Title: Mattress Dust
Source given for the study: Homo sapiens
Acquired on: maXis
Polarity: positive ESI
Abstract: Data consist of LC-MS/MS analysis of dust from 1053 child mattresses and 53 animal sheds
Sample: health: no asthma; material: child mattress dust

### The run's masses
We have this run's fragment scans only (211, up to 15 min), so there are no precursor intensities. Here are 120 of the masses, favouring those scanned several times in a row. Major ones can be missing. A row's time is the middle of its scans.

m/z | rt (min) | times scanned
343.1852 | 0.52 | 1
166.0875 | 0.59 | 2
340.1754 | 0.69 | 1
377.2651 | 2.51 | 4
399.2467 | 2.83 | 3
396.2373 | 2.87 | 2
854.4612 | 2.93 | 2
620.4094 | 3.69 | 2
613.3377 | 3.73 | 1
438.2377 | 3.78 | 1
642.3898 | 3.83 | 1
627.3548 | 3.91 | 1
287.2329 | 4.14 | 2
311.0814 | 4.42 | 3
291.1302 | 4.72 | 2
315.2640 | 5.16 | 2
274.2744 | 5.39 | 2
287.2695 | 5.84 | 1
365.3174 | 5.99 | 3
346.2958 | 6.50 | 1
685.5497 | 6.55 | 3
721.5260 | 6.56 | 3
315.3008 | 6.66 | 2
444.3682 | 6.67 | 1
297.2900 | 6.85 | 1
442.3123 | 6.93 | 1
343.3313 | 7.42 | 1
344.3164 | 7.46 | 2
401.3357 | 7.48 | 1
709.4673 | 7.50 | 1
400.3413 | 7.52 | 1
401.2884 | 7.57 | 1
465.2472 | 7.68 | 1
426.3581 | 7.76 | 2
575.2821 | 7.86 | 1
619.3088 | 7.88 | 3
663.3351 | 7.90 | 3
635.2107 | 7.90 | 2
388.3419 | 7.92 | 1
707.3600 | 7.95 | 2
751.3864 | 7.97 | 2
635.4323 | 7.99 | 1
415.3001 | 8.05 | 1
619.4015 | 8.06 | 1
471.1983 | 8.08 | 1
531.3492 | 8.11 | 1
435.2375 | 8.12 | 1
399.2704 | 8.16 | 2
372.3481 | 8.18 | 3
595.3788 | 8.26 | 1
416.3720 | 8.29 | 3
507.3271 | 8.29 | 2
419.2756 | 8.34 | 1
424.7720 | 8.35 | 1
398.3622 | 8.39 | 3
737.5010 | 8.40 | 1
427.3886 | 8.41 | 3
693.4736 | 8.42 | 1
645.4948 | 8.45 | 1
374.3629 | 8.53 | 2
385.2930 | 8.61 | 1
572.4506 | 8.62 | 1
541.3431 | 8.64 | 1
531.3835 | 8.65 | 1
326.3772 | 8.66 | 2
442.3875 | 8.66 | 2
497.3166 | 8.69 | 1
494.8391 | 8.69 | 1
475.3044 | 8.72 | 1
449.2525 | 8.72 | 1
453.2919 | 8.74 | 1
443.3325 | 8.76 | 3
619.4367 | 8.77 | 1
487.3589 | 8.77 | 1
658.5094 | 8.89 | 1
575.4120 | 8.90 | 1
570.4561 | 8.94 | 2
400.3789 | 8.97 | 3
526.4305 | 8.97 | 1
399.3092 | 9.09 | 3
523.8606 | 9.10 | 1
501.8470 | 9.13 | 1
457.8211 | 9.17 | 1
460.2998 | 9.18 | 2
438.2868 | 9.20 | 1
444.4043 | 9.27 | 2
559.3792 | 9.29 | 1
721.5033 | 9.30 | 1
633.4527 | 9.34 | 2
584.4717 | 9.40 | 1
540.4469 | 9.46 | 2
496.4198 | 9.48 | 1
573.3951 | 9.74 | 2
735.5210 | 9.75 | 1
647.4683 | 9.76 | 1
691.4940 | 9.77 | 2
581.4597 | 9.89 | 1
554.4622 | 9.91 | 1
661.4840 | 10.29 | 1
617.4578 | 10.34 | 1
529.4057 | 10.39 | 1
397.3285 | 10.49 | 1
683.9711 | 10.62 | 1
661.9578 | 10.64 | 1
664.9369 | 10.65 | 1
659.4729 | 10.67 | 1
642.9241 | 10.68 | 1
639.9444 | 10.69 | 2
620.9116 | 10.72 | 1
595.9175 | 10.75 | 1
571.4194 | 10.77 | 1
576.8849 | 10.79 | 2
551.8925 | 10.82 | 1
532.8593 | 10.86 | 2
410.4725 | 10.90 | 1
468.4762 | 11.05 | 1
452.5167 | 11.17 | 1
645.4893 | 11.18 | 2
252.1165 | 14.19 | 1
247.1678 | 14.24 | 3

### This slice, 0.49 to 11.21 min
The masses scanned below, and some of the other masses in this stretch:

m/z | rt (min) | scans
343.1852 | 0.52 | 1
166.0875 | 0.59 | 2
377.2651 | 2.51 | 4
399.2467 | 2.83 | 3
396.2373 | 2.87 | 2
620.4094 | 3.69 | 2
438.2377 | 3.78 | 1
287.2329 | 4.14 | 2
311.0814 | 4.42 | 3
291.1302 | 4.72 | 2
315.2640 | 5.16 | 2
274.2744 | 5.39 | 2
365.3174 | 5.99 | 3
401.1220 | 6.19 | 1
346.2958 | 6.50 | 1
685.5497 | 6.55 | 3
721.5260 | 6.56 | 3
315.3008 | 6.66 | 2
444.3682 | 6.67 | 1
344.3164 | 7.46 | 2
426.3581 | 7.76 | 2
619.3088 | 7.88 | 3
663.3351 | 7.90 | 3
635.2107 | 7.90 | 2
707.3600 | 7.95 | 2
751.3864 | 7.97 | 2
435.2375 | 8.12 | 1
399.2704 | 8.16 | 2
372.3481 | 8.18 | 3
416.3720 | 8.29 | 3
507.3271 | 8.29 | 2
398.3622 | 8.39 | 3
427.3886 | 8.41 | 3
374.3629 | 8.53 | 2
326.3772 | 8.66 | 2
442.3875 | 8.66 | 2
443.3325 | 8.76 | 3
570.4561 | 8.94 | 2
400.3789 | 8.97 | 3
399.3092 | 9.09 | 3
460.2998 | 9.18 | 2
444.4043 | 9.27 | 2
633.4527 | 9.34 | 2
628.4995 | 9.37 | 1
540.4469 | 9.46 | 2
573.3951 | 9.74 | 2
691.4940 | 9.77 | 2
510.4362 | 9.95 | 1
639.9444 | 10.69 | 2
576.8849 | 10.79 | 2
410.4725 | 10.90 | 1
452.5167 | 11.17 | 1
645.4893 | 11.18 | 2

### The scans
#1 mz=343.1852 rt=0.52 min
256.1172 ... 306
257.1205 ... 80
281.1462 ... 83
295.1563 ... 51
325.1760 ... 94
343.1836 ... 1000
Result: Precursor loses H2O to 325.1760. Ranked ion formulas (unconfirmed): C16H27N2O6+, score 0.79. If right, neutral C16H26N2O6, [M+H]+. Assuming C16H27N2O6+: fragment formulas: 325.1760 C16H25N2O5+, 281.1462 C14H21N2O4+, 256.1172 C12H18NO5+. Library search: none.

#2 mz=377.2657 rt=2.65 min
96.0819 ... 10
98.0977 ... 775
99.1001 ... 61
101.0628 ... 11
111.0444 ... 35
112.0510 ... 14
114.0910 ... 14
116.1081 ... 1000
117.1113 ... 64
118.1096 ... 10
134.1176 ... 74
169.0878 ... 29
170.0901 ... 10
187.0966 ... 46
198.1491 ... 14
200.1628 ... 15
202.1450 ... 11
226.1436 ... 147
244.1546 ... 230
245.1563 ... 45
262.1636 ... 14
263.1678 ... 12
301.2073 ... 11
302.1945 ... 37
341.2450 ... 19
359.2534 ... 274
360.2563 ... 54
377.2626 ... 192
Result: Likely formula C18H36N2O6 ([M+H]+, ion C18H37N2O6+).
Peak assignments: 98.0977 C6H12N+ | 116.1081 C6H14NO+ | 134.1176 C6H16NO2+ | 187.0966 C9H15O4+ | 244.1546 C12H22NO4+ | 359.2534 C18H35N2O5+ (H2O lost) | 377.2626 C18H37N2O6+ precursor
Chance of each structure for C18H36N2O6 [M+H]+: N,N,N',N'-tetrakis(2-hydroxypropyl)hexanediamide, CC(O)CN(CC(C)O)C(=O)CCCCC(=O)N(CC(C)O)CC(C)O 0.39 | something else 0.61

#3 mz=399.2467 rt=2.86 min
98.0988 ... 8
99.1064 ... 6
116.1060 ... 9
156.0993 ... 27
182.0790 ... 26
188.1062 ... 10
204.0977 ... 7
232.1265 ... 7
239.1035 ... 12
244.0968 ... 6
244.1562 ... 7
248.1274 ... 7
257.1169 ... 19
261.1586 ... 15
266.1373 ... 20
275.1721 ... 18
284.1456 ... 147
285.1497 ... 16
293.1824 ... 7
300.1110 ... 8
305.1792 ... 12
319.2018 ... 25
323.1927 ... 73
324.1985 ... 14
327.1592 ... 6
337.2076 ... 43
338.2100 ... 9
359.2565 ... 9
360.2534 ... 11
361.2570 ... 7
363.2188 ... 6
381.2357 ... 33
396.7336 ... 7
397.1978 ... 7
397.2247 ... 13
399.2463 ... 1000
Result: Precursor loses H2O to 381.2357. No confident formula. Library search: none.

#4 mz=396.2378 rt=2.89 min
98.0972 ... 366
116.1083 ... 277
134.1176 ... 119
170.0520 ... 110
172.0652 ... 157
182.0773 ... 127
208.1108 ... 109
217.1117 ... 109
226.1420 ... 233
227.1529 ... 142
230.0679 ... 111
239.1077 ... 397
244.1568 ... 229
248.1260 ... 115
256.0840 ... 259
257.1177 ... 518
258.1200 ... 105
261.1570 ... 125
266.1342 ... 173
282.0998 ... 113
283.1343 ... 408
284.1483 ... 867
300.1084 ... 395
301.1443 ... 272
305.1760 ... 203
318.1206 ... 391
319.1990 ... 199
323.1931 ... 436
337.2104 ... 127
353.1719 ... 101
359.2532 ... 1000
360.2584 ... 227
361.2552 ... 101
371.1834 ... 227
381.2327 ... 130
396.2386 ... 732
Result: Precursor loses C3H9NO2 to 305.1760. Small ions: 134.1176 C6H16NO2+, 98.0972 C6H12N+. No confident formula. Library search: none.

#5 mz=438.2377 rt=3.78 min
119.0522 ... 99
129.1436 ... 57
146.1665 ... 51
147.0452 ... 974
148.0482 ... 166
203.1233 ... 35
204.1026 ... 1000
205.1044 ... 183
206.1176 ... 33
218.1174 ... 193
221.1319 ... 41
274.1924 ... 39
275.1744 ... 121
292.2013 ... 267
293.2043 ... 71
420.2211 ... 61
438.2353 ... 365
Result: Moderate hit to Dicoumaroyl Spermidine, O=C(C=Cc1ccc(O)cc1)NCCCCNCCCNC(=O)C=Cc1ccc(O)cc1; C25H31N3O4 as [M+H]+. The formula is firmer than the structure.
Peak assignments: 146.1665 C7H20N3+ | 147.0452 C9H7O2+ | 204.1026 C12H14NO2+ | 274.1924 C16H24N3O+ | 275.1744 C16H23N2O2+ | 292.2013 C16H26N3O2+ | 438.2353 C25H32N3O4+ precursor

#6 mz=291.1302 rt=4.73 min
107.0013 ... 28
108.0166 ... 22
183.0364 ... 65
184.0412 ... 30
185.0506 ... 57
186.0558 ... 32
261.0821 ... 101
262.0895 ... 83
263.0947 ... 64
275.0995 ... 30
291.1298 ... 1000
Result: [M]+ of C20H20P, probably Ethyltriphenylphosphonium, CC[P+](c1ccccc1)(c1ccccc1)c1ccccc1.
Peak assignments: 183.0364 C12H8P+ | 185.0506 C12H10P+ | 261.0821 C18H14P+ (C2H6 lost) | 275.0995 C19H16P+ (CH4 lost) | 291.1298 C20H20P+ precursor
Chance of each structure for C20H20P [M]+: Ethyltriphenylphosphonium, CC[P+](c1ccccc1)(c1ccccc1)c1ccccc1 0.77 | CC[P+]1(c2ccccc2)C2=C(C=CCC2)c2ccccc21 (in silico) 0.04 | something else 0.19

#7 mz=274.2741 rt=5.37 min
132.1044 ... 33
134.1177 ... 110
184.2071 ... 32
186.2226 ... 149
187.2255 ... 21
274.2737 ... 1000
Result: Likely formula C16H36NO2 ([M]+, ion C16H36NO2+).
Peak assignments: 134.1177 C6H16NO2+ | 184.2071 C12H26N+ (C4H10O2 lost) | 186.2226 C12H28N+ (C4H8O2 lost) | 274.2737 C16H36NO2+ precursor
Chance of each structure for C16H36NO2 [M]+: decyl-[2-(2-hydroxyethoxy)ethyl]-dimethylazanium, CCCCCCCCCC[N+](C)(C)CCOCCO 0.19 | decyl-(2-hydroxy-3-methoxypropyl)-dimethylazanium, CCCCCCCCCC[N+](C)(C)CC(O)COC 0.14 | CCCCCCCCCC[N+](C)(C)CCC(O)CO (in silico) 0.04 | something else 0.63

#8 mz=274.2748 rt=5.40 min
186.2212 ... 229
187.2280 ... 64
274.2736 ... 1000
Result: Likely formula C16H36NO2 ([M]+, ion C16H36NO2+). A better scan would help confirm this.
Peak assignments: 186.2212 C12H28N+ (C4H8O2 lost) | 274.2736 C16H36NO2+ precursor
Chance of each structure for C16H36NO2 [M]+: decyl-[2-(2-hydroxyethoxy)ethyl]-dimethylazanium, CCCCCCCCCC[N+](C)(C)CCOCCO 0.17 | decyl-(2-hydroxy-3-methoxypropyl)-dimethylazanium, CCCCCCCCCC[N+](C)(C)CC(O)COC 0.12 | CCCCCCCCCC[N+](C)(C)CCC(O)CO (in silico) 0.03 | something else 0.68

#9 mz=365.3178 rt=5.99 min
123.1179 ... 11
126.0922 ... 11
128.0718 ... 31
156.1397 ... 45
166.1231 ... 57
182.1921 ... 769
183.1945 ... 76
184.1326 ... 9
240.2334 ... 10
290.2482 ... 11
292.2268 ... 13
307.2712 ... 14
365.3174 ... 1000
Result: Likely formula C22H40N2O2 ([M+H]+, ion C22H41N2O2+).
Peak assignments: 128.0718 C6H10NO2+ | 156.1397 C9H18NO+ | 166.1231 C10H16NO+ | 182.1921 C12H24N+ | 365.3174 C22H41N2O2+ precursor
Chance of each structure for C22H40N2O2 [M+H]+: CCCCCCN1C(=O)C2(CC(C)(C)NC(C)(C)C2)OC12CCCCC2 0.25 | CC1(C)CC2(CC(C)(C)N1)OC1(CCCCCCCCCCC1)NC2=O 0.23 | CCCCCCCCC1CC2(C1)NC(=O)C1(CC(C)(C)NC(C)(C)C1)O2 0.06 | CC1(C)NCCC2(OC3(CCCCCCCCCCC3)NC2=O)C1(C)C 0.05 | something else 0.41

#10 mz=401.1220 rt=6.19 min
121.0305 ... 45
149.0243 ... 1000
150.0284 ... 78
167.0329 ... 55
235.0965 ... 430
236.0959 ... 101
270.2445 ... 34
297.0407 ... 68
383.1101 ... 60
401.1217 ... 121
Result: Likely formula C21H20O8 ([M+H]+, ion C21H21O8+).
Peak assignments: 149.0243 C8H5O3+ | 167.0329 C8H7O4+ | 235.0965 C13H15O4+ | 297.0407 C16H9O6+ | 383.1101 C21H19O7+ (H2O lost) | 401.1217 C21H21O8+ precursor
Chance of each structure for C21H20O8 [M+H]+: CC(C)(COC(=O)c1ccc(C(=O)O)cc1)COC(=O)c1ccc(C(=O)O)cc1 0.23 | CC(C)(COC(=O)c1ccccc1C(=O)O)COC(=O)c1ccccc1C(=O)O 0.12 | CC(C)(COC(=O)c1cccc(C(=O)O)c1)COC(=O)c1cccc(C(=O)O)c1 0.09 | 4-[5-(4-carboxybenzoyl)oxypentoxycarbonyl]benzoic acid, O=C(O)c1ccc(C(=O)OCCCCCOC(=O)c2ccc(C(=O)O)cc2)cc1 0.05 | something else 0.51

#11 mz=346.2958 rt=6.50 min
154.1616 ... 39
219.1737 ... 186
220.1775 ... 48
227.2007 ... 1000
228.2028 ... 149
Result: Ion formula probably C19H40NO4+.
Peak assignments: 227.2007 C14H27O2+

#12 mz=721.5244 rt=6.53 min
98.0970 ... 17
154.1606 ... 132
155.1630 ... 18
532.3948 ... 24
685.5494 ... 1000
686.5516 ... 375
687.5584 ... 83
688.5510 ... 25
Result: Precursor loses HCl to 685.5494. Small ions: 154.1606 C10H20N+. No confident formula. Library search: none.

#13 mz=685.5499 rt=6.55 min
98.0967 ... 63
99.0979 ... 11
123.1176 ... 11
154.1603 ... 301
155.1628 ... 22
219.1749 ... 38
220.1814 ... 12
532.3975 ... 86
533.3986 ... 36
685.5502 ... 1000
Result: Likely Tinuvin144, CCCCC(Cc1cc(C(C)(C)C)c(O)c(C(C)(C)C)c1)(C(=O)OC1CC(C)(C)N(C)C(C)(C)C1)C(=O)OC1CC(C)(C)N(C)C(C)(C)C1 or a close isomer (C42H72N2O5, [M+H]+).
Peak assignments: 98.0967 C6H12N+ | 154.1603 C10H20N+ | 219.1749 C15H23O+ | 532.3975 C32H54NO5+ | 685.5502 C42H73N2O5+ precursor
Chance of each structure for C42H72N2O5 [M+H]+: Tinuvin144, CCCCC(Cc1cc(C(C)(C)C)c(O)c(C(C)(C)C)c1)(C(=O)OC1CC(C)(C)N(C)C(C)(C)C1)C(=O)OC1CC(C)(C)N(C)C(C)(C)C1 0.25 | CCCCC(c1cc(C(C)(C)C)c(O)c(C(C)(C)C)c1)C(C(=O)OC1CC(C)(C)N(C)C(C)(C)C1)C(=O)OC1CC(C)(C)N(C)C(C)(C)C1 0.05 | something else 0.70

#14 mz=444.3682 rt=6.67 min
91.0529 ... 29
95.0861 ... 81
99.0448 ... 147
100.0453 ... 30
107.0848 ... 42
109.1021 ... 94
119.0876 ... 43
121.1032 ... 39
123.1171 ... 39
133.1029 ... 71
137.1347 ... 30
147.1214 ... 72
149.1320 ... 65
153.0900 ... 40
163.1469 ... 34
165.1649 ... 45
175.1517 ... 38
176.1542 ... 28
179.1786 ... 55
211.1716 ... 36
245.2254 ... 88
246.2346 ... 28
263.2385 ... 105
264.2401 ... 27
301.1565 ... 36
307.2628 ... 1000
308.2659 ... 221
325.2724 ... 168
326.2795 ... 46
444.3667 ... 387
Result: Small ions: 109.1021 C8H13+, 95.0861 C7H11+. No confident formula. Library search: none.

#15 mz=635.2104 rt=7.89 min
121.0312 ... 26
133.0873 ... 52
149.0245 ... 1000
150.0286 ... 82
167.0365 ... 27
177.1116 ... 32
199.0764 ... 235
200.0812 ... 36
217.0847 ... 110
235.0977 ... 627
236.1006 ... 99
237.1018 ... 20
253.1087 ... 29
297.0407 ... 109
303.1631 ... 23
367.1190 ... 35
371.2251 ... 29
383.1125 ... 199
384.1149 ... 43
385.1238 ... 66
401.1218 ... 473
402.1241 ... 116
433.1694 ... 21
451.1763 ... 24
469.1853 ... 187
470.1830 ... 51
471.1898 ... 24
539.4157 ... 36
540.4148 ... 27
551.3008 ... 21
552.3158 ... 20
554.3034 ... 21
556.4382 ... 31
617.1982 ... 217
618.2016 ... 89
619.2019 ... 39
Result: Ion formula probably C34H35O12+.
Peak assignments: 133.0873 C6H13O3+ | 149.0245 C8H5O3+ | 199.0764 C13H11O2+ | 217.0847 C13H13O3+ | 235.0977 C13H15O4+ | 297.0407 C16H9O6+ | 383.1125 C21H19O7+ | 385.1238 C21H21O7+ | 401.1218 C21H21O8+ | 469.1853 C26H29O8+ | 617.1982 C34H33O11+ (H2O lost)

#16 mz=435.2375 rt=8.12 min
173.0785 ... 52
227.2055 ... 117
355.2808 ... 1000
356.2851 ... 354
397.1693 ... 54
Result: Likely 2-[2-(2-tridecoxyethoxy)ethoxy]ethyl hydrogen sulfate, CCCCCCCCCCCCCOCCOCCOCCOS(=O)(=O)O or a close isomer (C19H40O7S, [M+Na]+).
Peak assignments: 173.0785 C6H14NaO4+ | 355.2808 C19H40NaO4+ (SO3 lost)

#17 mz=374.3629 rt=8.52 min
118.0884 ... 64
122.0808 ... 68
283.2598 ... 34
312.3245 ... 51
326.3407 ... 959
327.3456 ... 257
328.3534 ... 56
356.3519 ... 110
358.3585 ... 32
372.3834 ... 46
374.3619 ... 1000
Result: Tentatively N,N-bis(2-hydroxyethyl)octadecan-1-amine oxide, CCCCCCCCCCCCCCCCCC[N+]([O-])(CCO)CCO or a related isomer (C22H47NO3, [M+H]+).
Peak assignments: 122.0808 C4H12NO3+ | 312.3245 C20H42NO+ (C2H6O2 lost) | 326.3407 C21H44NO+ (CH4O2 lost) | 328.3534 C21H46NO+ (CH2O2 lost) | 356.3519 C22H46NO2+ (H2O lost) | 374.3619 C22H48NO3+ precursor

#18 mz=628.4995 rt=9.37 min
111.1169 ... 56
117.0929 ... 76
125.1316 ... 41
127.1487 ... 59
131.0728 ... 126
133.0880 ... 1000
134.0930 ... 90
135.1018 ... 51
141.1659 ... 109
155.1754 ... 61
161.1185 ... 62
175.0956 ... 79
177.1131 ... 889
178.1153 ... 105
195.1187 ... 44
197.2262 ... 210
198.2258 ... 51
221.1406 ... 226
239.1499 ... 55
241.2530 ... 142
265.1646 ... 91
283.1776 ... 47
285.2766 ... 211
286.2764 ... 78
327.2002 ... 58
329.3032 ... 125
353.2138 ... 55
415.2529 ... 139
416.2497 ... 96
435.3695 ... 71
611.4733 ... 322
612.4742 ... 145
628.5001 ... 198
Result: Composition C32H70NO10+; not identified further. Class: Organooxygen compounds.
Peak assignments: 111.1169 C8H15+ | 125.1316 C9H17+ | 127.1487 C9H19+ | 135.1018 C6H15O3+ | 161.1185 C8H17O3+ | 175.0956 C8H15O4+ | 177.1131 C8H17O4+ | 195.1187 C15H15+ | 197.2262 C14H29+ | 239.1499 C10H23O6+ | 241.2530 C16H33O+ | 265.1646 C12H25O6+ | 285.2766 C18H37O2+ | 286.2764 C17H36NO2+ | 327.2002 C14H31O8+ | 329.3032 C20H41O3+ | 415.2529 C18H39O10+ | 416.2497 C17H38NO10+ | 435.3695 C24H51O6+ | 611.4733 C32H67O10+ (NH3 lost) | 628.5001 C32H70NO10+ precursor

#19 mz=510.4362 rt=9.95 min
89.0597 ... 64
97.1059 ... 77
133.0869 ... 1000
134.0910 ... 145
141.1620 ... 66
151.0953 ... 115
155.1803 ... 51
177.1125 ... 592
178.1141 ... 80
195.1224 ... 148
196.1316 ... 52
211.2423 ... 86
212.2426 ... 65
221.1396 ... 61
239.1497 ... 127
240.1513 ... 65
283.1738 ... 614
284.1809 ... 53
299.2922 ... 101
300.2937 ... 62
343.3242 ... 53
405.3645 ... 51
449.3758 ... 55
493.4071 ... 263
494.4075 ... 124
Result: Likely formula C27H56O7 ([M+NH4]+, ion C27H60NO7+).
Peak assignments: 141.1620 C10H21+ | 151.0953 C6H15O4+ | 155.1803 C11H23+ | 195.1224 C8H19O5+ | 196.1316 C11H18NO2+ | 211.2423 C15H31+ | 239.1497 C10H23O6+ | 283.1738 C12H27O7+ | 493.4071 C27H57O7+ (NH3 lost)
Chance of each structure for C27H56O7 [M+NH4]+: CCCCCCCCCCCCCCCOCCOCCOCCOCCOCCOCCO 0.45 | something else 0.55

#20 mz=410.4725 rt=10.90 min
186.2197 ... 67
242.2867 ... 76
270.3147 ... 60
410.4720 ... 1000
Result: Composition C28H60N+; not identified further. Class: Organonitrogen compounds.
Peak assignments: 186.2197 C12H28N+ | 242.2867 C16H36N+ | 270.3147 C18H40N+ | 410.4720 C28H60N+ precursor

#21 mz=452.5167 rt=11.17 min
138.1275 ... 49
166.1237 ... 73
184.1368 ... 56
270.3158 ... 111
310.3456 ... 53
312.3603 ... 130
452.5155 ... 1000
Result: Ion formula probably C31H66N+.
Peak assignments: 270.3158 C18H40N+ | 310.3456 C21H44N+ | 312.3603 C21H46N+ | 452.5155 C31H66N+ precursor

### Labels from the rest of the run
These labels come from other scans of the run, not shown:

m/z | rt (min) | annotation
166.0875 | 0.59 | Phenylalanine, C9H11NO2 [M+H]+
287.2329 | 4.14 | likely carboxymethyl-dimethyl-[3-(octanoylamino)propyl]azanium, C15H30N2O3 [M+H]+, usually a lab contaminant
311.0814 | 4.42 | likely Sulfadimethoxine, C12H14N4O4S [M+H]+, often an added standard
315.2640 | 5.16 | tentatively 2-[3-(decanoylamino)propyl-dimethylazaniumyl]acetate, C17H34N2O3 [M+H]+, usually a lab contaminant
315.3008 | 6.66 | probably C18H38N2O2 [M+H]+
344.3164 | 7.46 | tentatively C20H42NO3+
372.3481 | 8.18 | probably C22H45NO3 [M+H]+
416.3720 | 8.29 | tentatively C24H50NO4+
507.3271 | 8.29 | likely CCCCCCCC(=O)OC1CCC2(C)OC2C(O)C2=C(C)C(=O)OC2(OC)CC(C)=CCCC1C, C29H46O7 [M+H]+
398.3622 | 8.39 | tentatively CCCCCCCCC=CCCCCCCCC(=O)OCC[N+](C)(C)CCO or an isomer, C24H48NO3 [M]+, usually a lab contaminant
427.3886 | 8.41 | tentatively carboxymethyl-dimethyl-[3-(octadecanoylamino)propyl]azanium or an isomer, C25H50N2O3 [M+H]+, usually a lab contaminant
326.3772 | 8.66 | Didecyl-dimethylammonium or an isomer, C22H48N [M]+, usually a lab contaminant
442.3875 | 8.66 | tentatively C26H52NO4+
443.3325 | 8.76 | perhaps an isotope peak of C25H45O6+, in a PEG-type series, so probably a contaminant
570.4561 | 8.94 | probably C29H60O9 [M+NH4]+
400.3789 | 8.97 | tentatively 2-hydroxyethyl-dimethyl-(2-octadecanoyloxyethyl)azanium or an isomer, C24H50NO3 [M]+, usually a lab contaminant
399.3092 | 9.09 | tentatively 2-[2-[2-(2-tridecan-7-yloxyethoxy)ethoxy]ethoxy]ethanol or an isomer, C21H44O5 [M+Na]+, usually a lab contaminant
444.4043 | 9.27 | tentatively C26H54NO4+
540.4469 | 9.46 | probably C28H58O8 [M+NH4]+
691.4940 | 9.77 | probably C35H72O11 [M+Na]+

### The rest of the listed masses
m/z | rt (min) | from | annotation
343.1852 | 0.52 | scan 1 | unknown
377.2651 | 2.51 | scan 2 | probably C18H36N2O6 [M+H]+
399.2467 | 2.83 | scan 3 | unknown
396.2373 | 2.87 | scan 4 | unknown
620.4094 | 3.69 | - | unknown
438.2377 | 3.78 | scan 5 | tentatively Dicoumaroyl Spermidine or an isomer, C25H31N3O4 [M+H]+
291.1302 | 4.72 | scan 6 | likely Ethyltriphenylphosphonium, C20H20P [M]+, usually a lab contaminant
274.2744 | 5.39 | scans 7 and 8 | probably C16H36NO2 [M]+
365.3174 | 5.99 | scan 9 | probably C22H40N2O2 [M+H]+
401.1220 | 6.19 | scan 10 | probably C21H20O8 [M+H]+
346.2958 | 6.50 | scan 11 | tentatively C19H40NO4+
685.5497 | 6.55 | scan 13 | likely Tinuvin144 or an isomer, C42H72N2O5 [M+H]+
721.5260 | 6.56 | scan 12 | unknown
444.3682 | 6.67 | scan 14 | unknown
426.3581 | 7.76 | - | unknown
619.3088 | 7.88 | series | probably an ethoxylated polymer, one of a series 44.026 Da apart in neutral mass
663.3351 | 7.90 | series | probably an ethoxylated polymer, one of a series 44.026 Da apart in neutral mass
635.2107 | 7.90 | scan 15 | tentatively C34H35O12+
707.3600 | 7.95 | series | probably an ethoxylated polymer, one of a series 44.026 Da apart in neutral mass
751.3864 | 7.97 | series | probably an ethoxylated polymer, one of a series 44.026 Da apart in neutral mass
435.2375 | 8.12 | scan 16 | likely 2-[2-(2-tridecoxyethoxy)ethoxy]ethyl hydrogen sulfate or an isomer, C19H40O7S [M+Na]+, usually a lab contaminant
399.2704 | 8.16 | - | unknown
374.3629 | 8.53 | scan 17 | tentatively N,N-bis(2-hydroxyethyl)octadecan-1-amine oxide or an isomer, C22H47NO3 [M+H]+, usually a lab contaminant
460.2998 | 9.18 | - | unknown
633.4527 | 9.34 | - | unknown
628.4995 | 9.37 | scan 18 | C32H70NO10+
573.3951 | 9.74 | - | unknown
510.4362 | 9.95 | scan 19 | probably C27H56O7 [M+NH4]+
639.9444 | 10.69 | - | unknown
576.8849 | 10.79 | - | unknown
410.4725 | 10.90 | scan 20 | C28H60N+
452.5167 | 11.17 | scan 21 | tentatively C31H66N+
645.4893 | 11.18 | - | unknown